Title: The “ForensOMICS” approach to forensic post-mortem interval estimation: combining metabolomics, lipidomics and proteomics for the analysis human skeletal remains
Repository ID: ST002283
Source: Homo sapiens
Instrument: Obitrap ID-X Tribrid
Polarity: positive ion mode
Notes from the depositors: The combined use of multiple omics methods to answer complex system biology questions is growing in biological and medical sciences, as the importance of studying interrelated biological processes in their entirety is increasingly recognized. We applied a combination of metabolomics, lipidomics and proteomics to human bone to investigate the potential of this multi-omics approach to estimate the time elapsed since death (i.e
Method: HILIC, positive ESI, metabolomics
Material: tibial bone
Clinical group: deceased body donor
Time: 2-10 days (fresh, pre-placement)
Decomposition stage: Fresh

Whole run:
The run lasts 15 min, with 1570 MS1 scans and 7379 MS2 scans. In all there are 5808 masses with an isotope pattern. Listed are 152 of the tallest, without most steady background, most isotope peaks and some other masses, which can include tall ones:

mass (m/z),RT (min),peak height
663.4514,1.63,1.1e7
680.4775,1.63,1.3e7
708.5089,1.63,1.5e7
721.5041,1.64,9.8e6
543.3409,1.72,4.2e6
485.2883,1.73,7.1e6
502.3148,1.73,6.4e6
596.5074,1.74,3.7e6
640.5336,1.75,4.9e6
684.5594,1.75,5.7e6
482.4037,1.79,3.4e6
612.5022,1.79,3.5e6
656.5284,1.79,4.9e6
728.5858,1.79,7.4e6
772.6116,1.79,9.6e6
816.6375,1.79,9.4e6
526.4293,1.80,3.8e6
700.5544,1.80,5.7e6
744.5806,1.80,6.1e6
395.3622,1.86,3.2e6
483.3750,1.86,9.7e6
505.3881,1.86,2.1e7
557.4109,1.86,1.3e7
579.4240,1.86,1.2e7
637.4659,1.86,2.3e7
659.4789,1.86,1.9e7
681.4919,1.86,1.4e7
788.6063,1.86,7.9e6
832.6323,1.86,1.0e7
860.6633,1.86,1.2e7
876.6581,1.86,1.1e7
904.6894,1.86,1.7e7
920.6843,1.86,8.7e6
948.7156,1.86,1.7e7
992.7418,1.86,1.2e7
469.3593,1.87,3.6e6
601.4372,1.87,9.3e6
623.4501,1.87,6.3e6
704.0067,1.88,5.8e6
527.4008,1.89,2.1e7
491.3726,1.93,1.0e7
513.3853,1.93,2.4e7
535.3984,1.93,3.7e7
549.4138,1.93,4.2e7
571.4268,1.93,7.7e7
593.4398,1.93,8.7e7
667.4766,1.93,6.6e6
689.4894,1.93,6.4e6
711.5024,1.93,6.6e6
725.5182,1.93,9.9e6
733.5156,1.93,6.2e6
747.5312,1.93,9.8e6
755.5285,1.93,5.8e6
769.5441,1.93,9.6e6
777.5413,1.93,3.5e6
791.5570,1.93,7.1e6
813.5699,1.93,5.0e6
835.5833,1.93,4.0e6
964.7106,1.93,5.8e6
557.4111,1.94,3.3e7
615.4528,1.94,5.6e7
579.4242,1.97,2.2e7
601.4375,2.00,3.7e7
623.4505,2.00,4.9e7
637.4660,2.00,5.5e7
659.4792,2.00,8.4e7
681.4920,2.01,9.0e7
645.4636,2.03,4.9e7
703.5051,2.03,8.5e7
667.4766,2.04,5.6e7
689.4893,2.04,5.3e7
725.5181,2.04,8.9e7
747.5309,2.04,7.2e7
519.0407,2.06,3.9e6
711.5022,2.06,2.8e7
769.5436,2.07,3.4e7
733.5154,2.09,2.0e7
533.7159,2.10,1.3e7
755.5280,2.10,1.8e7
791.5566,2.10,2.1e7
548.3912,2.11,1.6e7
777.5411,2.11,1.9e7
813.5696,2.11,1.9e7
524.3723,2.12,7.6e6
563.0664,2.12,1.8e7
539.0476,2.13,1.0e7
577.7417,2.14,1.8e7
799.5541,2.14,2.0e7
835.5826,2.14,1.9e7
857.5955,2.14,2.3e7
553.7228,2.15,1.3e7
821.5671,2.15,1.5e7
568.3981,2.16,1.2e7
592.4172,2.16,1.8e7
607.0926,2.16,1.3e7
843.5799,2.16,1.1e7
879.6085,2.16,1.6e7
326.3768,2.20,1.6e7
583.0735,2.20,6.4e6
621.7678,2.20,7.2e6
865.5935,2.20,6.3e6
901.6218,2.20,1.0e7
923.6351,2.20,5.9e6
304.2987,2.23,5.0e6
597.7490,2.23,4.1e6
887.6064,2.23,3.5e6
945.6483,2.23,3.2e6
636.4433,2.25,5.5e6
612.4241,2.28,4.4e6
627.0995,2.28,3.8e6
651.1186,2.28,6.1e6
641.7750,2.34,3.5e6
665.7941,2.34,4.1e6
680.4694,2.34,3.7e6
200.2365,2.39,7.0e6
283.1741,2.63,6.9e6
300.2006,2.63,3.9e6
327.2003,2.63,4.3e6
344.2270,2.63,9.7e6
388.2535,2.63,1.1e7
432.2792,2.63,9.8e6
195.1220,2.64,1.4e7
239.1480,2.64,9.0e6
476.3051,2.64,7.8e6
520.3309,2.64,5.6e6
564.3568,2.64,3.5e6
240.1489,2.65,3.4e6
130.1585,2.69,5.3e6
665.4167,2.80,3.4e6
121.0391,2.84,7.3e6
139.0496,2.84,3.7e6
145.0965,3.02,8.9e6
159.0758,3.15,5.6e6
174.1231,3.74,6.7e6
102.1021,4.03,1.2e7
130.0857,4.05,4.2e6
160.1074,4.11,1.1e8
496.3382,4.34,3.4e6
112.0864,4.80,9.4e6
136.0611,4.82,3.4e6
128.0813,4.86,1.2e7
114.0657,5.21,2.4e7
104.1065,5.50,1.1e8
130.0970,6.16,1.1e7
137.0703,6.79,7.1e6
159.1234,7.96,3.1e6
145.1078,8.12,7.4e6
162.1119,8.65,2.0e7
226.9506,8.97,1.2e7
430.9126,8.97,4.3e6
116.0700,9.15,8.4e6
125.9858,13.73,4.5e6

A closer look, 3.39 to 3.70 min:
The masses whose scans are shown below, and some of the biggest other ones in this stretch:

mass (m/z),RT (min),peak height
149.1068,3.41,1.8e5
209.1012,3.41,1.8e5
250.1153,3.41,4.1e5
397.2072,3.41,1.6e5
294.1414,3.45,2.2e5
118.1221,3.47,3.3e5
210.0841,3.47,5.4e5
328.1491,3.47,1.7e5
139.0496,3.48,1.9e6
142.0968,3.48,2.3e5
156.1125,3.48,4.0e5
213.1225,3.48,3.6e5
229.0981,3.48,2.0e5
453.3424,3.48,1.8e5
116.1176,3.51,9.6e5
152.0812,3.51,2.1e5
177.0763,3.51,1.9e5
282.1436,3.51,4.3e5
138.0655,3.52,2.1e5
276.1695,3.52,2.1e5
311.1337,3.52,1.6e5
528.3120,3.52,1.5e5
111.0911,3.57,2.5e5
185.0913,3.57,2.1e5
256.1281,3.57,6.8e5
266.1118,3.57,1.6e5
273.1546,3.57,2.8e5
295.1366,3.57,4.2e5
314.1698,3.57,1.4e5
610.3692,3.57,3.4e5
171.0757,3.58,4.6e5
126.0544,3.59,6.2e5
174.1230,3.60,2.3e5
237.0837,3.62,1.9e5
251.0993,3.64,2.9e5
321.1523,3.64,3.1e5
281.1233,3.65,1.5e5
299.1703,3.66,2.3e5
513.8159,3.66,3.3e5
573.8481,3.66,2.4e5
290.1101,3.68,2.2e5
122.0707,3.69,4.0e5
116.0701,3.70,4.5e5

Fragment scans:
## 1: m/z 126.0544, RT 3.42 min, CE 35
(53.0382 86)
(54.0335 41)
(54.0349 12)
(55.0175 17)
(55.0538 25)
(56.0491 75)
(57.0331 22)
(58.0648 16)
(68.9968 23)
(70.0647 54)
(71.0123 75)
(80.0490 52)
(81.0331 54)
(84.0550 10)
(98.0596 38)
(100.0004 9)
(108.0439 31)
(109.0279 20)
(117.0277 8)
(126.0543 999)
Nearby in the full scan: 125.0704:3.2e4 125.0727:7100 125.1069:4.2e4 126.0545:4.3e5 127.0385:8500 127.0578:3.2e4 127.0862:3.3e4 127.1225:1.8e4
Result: The ion is C6H8NO2+. Confidence 1.00.
Peaks:
- m/z 53.0382 C4H5+
- m/z 54.0335 C3H4N+
- m/z 55.0175 C3H3O+
- m/z 55.0538 C4H7+
- m/z 56.0491 C3H6N+
- m/z 57.0331 C3H5O+
- m/z 68.9968 C3HO2+
- m/z 70.0647 C4H8N+
- m/z 71.0123 C3H3O2+
- m/z 80.0490 C5H6N+
- m/z 81.0331 C5H5O+
- m/z 98.0596 C5H8NO+
- m/z 108.0439 C6H6NO+
- m/z 109.0279 C6H5O2+
- m/z 126.0543 C6H8NO2+ (precursor)

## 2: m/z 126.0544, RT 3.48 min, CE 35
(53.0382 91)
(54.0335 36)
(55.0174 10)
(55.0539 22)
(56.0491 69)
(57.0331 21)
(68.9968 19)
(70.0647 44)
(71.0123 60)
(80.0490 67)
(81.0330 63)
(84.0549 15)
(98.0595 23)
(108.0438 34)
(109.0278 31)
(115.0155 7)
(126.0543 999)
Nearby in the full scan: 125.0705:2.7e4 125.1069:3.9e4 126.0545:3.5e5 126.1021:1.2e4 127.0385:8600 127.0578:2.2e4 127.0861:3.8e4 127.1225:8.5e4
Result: The ion is C6H8NO2+. Confidence 1.00.
Peaks:
- m/z 53.0382 C4H5+
- m/z 54.0335 C3H4N+
- m/z 55.0174 C3H3O+
- m/z 55.0539 C4H7+
- m/z 56.0491 C3H6N+
- m/z 57.0331 C3H5O+
- m/z 68.9968 C3HO2+
- m/z 70.0647 C4H8N+
- m/z 71.0123 C3H3O2+
- m/z 80.0490 C5H6N+
- m/z 81.0330 C5H5O+
- m/z 98.0595 C5H8NO+
- m/z 108.0438 C6H6NO+
- m/z 109.0278 C6H5O2+
- m/z 126.0543 C6H8NO2+ (precursor)

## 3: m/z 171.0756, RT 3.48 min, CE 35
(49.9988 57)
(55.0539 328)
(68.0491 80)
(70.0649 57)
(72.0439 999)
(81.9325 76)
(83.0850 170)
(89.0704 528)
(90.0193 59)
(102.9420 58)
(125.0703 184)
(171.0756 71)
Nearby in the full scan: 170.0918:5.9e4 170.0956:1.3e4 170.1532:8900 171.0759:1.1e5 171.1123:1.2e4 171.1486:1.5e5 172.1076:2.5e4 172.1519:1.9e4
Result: The ion is C7H11N2O3+. Confidence 0.99.
Peaks:
- m/z 55.0539 C4H7+
- m/z 68.0491 C4H6N+
- m/z 70.0649 C4H8N+
- m/z 72.0439 C3H6NO+
- m/z 83.0850 C6H11+
- m/z 89.0704 C3H9N2O+
- m/z 125.0703 C6H9N2O+
- m/z 171.0756 C7H11N2O3+ (precursor)

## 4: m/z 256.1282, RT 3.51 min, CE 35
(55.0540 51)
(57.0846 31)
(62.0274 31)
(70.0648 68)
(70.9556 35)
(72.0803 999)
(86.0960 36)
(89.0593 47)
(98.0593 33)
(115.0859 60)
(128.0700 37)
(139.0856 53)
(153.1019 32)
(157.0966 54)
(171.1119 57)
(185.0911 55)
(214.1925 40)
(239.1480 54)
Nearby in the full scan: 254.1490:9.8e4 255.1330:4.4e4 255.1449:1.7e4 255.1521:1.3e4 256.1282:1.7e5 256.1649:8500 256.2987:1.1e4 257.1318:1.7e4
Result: The ion is C11H18N3O4+. Confidence 0.99. Likely class: Carboxylic acids and derivatives.
Peaks:
- m/z 55.0540 C4H7+
- m/z 70.0648 C4H8N+
- m/z 72.0803 C4H10N+
- m/z 89.0593 C4H9O2+
- m/z 115.0859 C5H11N2O+
- m/z 139.0856 C7H11N2O+
- m/z 157.0966 C7H13N2O2+
- m/z 171.1119 C8H15N2O2+
- m/z 185.0911 C8H13N2O3+

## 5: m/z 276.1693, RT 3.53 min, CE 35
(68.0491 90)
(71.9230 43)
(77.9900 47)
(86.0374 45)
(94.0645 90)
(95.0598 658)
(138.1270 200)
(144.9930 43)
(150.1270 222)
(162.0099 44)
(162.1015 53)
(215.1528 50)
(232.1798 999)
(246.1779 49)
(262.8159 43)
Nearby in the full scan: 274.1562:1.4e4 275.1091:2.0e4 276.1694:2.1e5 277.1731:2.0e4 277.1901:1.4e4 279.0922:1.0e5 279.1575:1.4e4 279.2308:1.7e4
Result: The ion is C15H22N3O2+. Confidence 0.95.
Possible structures for C15H21N3O2 [M+H]+ (probability):
- CCCCCc1cccn1C(Cc1cnc[nH]1)C(=O)O (in silico): 0.12
- other: 0.88
Peaks:
- m/z 68.0491 C4H6N+
- m/z 94.0645 C6H8N+
- m/z 95.0598 C5H7N2+
- m/z 138.1270 C9H16N+
- m/z 150.1270 C10H16N+
- m/z 162.1015 C9H12N3+
- m/z 215.1528 C14H19N2+
- m/z 232.1798 C14H22N3+

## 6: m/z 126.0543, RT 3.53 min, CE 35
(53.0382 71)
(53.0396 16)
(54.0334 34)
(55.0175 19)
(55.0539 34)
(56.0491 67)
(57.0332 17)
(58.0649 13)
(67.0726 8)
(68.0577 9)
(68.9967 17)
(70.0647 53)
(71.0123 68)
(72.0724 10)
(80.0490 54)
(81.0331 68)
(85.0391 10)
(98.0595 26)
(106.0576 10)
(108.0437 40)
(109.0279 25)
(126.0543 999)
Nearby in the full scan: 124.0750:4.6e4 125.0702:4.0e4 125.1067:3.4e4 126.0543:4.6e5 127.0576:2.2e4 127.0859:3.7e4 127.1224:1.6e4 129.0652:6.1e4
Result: The ion is C6H8NO2+. Confidence 1.00.
Peaks:
- m/z 53.0382 C4H5+
- m/z 54.0334 C3H4N+
- m/z 55.0175 C3H3O+
- m/z 55.0539 C4H7+
- m/z 56.0491 C3H6N+
- m/z 57.0332 C3H5O+
- m/z 68.9967 C3HO2+
- m/z 70.0647 C4H8N+
- m/z 71.0123 C3H3O2+
- m/z 80.0490 C5H6N+
- m/z 81.0331 C5H5O+
- m/z 98.0595 C5H8NO+
- m/z 108.0437 C6H6NO+
- m/z 109.0279 C6H5O2+
- m/z 126.0543 C6H8NO2+ (precursor)

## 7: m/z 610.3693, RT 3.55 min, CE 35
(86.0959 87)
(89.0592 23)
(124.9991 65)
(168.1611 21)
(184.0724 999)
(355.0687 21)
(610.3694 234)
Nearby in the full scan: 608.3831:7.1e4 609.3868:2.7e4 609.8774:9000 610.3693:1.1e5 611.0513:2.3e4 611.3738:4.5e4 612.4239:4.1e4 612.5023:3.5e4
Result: The ion is C29H57NO10P+. Confidence 0.99. Likely class: Glycerophospholipids.
Peaks:
- m/z 86.0959 C5H12N+
- m/z 124.9991 C2H6O4P+
- m/z 184.0724 C5H15NO4P+
- m/z 610.3694 C29H57NO10P+ (precursor)

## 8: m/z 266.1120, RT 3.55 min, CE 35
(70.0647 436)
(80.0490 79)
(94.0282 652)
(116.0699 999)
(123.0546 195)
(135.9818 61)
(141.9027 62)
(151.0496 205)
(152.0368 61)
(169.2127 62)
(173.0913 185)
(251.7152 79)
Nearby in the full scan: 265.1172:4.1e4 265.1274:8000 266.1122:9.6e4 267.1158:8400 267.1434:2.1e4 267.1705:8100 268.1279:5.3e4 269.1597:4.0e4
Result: Ion C12H16N3O4+, likely [M+H]+ of C12H15N3O4; structure open. Confidence 0.98. Likely class: Carboxylic acids and derivatives.
Possible structures for C12H15N3O4 [M+H]+ (probability):
- O=C(NCC(=O)N1CCCC1C(=O)O)c1ccc[nH]1 (in silico): 0.21
- other: 0.79
Peaks:
- m/z 70.0647 C4H8N+
- m/z 80.0490 C5H6N+
- m/z 94.0282 C5H4NO+
- m/z 116.0699 C5H10NO2+
- m/z 123.0546 C6H7N2O+
- m/z 151.0496 C7H7N2O2+
- m/z 173.0913 C7H13N2O3+

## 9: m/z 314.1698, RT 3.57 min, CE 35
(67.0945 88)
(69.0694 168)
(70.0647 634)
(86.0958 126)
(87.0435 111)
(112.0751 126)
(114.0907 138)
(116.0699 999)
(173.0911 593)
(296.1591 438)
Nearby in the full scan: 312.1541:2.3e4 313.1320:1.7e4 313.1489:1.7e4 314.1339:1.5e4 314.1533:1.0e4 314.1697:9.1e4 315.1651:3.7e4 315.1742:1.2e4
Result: Ion C14H24N3O5+, likely [M+H]+ of C14H23N3O5; structure open. Confidence 0.99. Likely class: Polypeptides.
Possible structures for C14H23N3O5 [M+H]+ (probability):
- CC(C)CC(NC=O)C(=O)NCC(=O)N1CCCC1C(=O)O (in silico): 0.09
- CCC(C)C(NC=O)C(=O)NCC(=O)N1CCCC1C(=O)O (in silico): 0.05
- other: 0.86
Peaks:
- m/z 69.0694 C5H9+
- m/z 70.0647 C4H8N+
- m/z 86.0958 C5H12N+
- m/z 87.0435 C4H7O2+
- m/z 112.0751 C6H10NO+
- m/z 114.0907 C6H12NO+
- m/z 116.0699 C5H10NO2+
- m/z 173.0911 C7H13N2O3+
- m/z 296.1591 C14H22N3O4+

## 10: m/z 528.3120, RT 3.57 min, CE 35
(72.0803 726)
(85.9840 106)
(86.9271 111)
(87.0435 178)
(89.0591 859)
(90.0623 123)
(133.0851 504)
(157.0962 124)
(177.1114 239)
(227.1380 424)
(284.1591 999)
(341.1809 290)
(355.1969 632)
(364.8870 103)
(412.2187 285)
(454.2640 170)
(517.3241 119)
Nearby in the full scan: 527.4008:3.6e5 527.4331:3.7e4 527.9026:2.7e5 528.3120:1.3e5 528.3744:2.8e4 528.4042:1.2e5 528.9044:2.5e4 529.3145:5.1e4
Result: Formula: undetermined. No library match. The spectrum may be mixed.

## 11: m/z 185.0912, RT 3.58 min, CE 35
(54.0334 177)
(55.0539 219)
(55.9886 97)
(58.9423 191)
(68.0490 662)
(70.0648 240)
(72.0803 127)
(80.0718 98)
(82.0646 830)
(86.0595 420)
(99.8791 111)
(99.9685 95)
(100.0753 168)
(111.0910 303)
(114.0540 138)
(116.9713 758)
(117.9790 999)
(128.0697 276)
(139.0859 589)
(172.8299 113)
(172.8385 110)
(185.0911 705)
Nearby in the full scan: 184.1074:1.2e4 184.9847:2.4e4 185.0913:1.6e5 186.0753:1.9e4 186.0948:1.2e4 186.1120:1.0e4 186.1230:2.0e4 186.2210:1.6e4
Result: Best ion formula, uncertain: C8H13N2O3+. Confidence 0.70.
Possible structures for C8H12N2O3 [M+H]+ (probability):
- 1-(2-cyanoethyl)-1-oxidopyrrolidin-1-ium-2-carboxylic acid, N#CCC[N+]1([O-])CCCC1C(=O)O: 0.08
- CN1CC(=O)N2CC(O)CC2C1=O: 0.06
- other: 0.86
Peaks:
- m/z 54.0334 C3H4N+
- m/z 55.0539 C4H7+
- m/z 68.0490 C4H6N+
- m/z 70.0648 C4H8N+
- m/z 72.0803 C4H10N+
- m/z 82.0646 C5H8N+
- m/z 86.0595 C4H8NO+
- m/z 100.0753 C5H10NO+
- m/z 111.0910 C6H11N2+
- m/z 114.0540 C5H8NO2+
- m/z 128.0697 C6H10NO2+
- m/z 139.0859 C7H11N2O+
- m/z 185.0911 C8H13N2O3+ (precursor)

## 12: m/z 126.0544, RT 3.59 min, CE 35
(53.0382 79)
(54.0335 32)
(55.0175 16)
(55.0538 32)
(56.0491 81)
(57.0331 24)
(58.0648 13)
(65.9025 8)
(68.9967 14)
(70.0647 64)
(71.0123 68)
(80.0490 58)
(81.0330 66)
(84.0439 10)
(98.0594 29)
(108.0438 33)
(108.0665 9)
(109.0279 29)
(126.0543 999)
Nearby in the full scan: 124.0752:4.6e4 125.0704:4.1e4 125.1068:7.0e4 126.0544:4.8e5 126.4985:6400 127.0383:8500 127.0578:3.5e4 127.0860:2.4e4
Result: The ion is C6H8NO2+. May be an in-source fragment. Confidence 1.00.
Peaks:
- m/z 53.0382 C4H5+
- m/z 54.0335 C3H4N+
- m/z 55.0175 C3H3O+
- m/z 55.0538 C4H7+
- m/z 56.0491 C3H6N+
- m/z 57.0331 C3H5O+
- m/z 68.9967 C3HO2+
- m/z 70.0647 C4H8N+
- m/z 71.0123 C3H3O2+
- m/z 80.0490 C5H6N+
- m/z 81.0330 C5H5O+
- m/z 84.0439 C4H6NO+
- m/z 98.0594 C5H8NO+
- m/z 108.0438 C6H6NO+
- m/z 109.0279 C6H5O2+
- m/z 126.0543 C6H8NO2+ (precursor)

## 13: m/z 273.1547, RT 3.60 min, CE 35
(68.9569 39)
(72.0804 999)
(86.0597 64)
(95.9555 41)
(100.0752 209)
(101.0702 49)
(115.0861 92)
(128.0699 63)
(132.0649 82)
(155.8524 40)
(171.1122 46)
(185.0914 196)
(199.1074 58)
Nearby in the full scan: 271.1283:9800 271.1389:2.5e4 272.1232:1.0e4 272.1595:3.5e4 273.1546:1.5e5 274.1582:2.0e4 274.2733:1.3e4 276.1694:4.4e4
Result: Ion C11H21N4O4+, likely [M+H]+ of C11H20N4O4; structure open. Confidence 0.79.
Possible structures for C11H20N4O4 [M+H]+ (probability):
- CC(NC(=O)C(NC=O)C(C)C)C(=O)NCC(N)=O (in silico): 0.13
- other: 0.87
Peaks:
- m/z 72.0804 C4H10N+
- m/z 86.0597 C4H8NO+
- m/z 100.0752 C5H10NO+
- m/z 101.0702 C4H9N2O+
- m/z 115.0861 C5H11N2O+
- m/z 128.0699 C6H10NO2+
- m/z 132.0649 C5H10NO3+
- m/z 171.1122 C8H15N2O2+
- m/z 185.0914 C8H13N2O3+
- m/z 199.1074 C9H15N2O3+

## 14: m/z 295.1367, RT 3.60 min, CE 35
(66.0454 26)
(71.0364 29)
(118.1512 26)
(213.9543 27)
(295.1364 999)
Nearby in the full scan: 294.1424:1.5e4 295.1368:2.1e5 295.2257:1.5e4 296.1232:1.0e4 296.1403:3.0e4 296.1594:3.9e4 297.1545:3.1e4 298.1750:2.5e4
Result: Elutes with scan 13, and the two masses fit one molecule, C11H20N4O4, as [M+H]+ there and [M+Na]+ here. That would make the ion C11H20N4NaO4+.

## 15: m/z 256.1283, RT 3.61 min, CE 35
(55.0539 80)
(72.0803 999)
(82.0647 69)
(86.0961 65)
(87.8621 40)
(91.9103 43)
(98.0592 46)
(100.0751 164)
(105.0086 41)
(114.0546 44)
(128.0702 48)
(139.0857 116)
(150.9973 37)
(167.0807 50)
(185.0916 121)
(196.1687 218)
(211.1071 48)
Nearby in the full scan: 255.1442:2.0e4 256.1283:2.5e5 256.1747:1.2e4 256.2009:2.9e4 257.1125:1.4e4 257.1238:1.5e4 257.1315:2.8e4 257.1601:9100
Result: The ion is C11H18N3O4+. Confidence 0.99. Likely class: Carboxylic acids and derivatives.
Peaks:
- m/z 55.0539 C4H7+
- m/z 72.0803 C4H10N+
- m/z 82.0647 C5H8N+
- m/z 86.0961 C5H12N+
- m/z 98.0592 C5H8NO+
- m/z 100.0751 C5H10NO+
- m/z 114.0546 C5H8NO2+
- m/z 128.0702 C6H10NO2+
- m/z 139.0857 C7H11N2O+
- m/z 167.0807 C8H11N2O2+
- m/z 185.0916 C8H13N2O3+
- m/z 211.1071 C10H15N2O3+

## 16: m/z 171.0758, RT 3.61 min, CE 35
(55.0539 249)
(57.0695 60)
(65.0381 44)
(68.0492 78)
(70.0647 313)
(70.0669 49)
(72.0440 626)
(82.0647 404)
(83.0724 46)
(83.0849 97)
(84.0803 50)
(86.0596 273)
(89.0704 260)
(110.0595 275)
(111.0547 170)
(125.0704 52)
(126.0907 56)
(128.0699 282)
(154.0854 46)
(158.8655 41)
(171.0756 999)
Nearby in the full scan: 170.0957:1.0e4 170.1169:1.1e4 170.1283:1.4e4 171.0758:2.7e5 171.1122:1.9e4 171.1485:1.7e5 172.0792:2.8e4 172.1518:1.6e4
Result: Ion C7H11N2O3+, likely [M+H]+ of C7H10N2O3; structure open. Confidence 0.87.
Possible structures for C7H10N2O3 [M+H]+ (probability):
- CC1=C(C(=O)O)C(C)NC(=O)N1: 0.49
- 5-cyclopropyl-2-oxoimidazolidine-4-carboxylic acid, O=C1NC(C(=O)O)C(C2CC2)N1: 0.04
- other: 0.47
Peaks:
- m/z 55.0539 C4H7+
- m/z 57.0695 C4H9+
- m/z 65.0381 C5H5+
- m/z 68.0492 C4H6N+
- m/z 70.0647 C4H8N+
- m/z 72.0440 C3H6NO+
- m/z 82.0647 C5H8N+
- m/z 83.0849 C6H11+
- m/z 84.0803 C5H10N+
- m/z 86.0596 C4H8NO+
- m/z 89.0704 C3H9N2O+
- m/z 110.0595 C6H8NO+
- m/z 111.0547 C5H7N2O+
- m/z 125.0704 C6H9N2O+
- m/z 128.0699 C6H10NO2+
- m/z 171.0756 C7H11N2O3+ (precursor)

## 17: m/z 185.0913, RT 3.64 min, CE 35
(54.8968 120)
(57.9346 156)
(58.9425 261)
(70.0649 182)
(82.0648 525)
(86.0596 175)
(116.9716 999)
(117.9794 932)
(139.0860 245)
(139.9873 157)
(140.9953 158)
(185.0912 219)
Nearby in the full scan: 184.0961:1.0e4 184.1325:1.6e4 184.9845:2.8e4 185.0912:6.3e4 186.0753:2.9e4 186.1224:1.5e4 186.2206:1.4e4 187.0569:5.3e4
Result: Best ion formula, uncertain: C8H13N2O3+. Much of the strong signal is not assigned to this ion.

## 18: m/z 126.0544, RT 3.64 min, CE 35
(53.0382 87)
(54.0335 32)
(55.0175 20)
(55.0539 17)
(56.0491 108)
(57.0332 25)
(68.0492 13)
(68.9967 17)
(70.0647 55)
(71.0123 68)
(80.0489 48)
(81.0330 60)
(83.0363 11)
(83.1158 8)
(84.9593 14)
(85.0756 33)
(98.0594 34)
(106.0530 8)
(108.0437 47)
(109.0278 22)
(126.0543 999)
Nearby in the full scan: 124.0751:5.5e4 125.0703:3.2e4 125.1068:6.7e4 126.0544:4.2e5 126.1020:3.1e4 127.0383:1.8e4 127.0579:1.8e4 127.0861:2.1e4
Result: The ion is C6H8NO2+. May be an in-source fragment. Confidence 1.00.
Peaks:
- m/z 53.0382 C4H5+
- m/z 54.0335 C3H4N+
- m/z 55.0175 C3H3O+
- m/z 55.0539 C4H7+
- m/z 56.0491 C3H6N+
- m/z 57.0332 C3H5O+
- m/z 68.0492 C4H6N+
- m/z 68.9967 C3HO2+
- m/z 70.0647 C4H8N+
- m/z 71.0123 C3H3O2+
- m/z 80.0489 C5H6N+
- m/z 81.0330 C5H5O+
- m/z 98.0594 C5H8NO+
- m/z 108.0437 C6H6NO+
- m/z 109.0278 C6H5O2+
- m/z 126.0543 C6H8NO2+ (precursor)

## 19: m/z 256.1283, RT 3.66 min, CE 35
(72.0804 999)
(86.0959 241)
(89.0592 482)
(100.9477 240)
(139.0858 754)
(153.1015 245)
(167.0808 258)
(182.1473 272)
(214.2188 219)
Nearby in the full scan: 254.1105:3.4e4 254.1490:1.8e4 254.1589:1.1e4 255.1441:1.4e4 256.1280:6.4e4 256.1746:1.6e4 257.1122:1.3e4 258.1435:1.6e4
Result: Best ion formula, uncertain: C11H18N3O4+. Confidence 0.51.
Peaks:
- m/z 72.0804 C4H10N+
- m/z 86.0959 C5H12N+
- m/z 89.0592 C4H9O2+
- m/z 139.0858 C7H11N2O+
- m/z 153.1015 C8H13N2O+
- m/z 167.0808 C8H11N2O2+

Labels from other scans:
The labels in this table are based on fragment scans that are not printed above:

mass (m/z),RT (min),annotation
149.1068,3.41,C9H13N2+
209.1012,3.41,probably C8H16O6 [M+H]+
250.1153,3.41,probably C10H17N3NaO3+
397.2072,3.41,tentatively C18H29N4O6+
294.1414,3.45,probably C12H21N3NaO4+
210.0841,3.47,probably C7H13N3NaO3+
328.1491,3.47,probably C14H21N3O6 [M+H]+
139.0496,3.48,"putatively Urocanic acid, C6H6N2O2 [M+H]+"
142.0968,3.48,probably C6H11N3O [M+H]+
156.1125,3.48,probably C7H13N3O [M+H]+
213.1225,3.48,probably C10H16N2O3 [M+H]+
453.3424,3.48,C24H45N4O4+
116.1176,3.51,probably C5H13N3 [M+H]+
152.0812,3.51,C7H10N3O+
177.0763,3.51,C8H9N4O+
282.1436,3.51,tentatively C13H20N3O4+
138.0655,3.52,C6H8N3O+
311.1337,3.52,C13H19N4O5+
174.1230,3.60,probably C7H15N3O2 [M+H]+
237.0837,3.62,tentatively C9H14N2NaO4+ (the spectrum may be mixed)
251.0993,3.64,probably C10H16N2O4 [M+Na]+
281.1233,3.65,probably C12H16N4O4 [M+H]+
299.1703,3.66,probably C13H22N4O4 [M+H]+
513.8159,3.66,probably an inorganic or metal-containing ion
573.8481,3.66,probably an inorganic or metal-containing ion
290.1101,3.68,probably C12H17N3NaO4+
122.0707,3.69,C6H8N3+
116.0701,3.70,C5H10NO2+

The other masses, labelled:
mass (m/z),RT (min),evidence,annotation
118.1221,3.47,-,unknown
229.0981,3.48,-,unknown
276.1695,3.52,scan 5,C15H22N3O2+
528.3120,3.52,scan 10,unknown
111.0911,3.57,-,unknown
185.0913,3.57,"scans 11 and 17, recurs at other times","tentatively C8H13N2O3+ (perhaps background, or a peak's tail)"
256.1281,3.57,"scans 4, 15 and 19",C11H18N3O4+
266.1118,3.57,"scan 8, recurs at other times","probably C12H15N3O4 [M+H]+ (perhaps background, or a peak's tail)"
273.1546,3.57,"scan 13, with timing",probably [M+H]+ of the molecule that gives 295.1366 (C11H20N4O4)
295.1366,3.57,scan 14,probably C11H20N4O4 [M+Na]+
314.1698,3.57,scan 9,probably C14H23N3O5 [M+H]+
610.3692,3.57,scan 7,C29H57NO10P+
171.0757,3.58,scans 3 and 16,probably C7H10N2O3 [M+H]+
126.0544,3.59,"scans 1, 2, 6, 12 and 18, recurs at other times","C6H8NO2+ (perhaps background, or a peak's tail)"
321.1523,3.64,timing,probably [M+Na]+ of the molecule that gives 299.1703 (C13H22N4O4)

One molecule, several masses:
- At 3.57 min, 2 masses probably come from one molecule, C11H20N4O4: 295.1366 [M+Na]+ and 273.1546 [M+H]+.
- At 3.66 min, 2 masses probably come from one molecule, C13H22N4O4: 299.1703 [M+H]+ and 321.1523 [M+Na]+.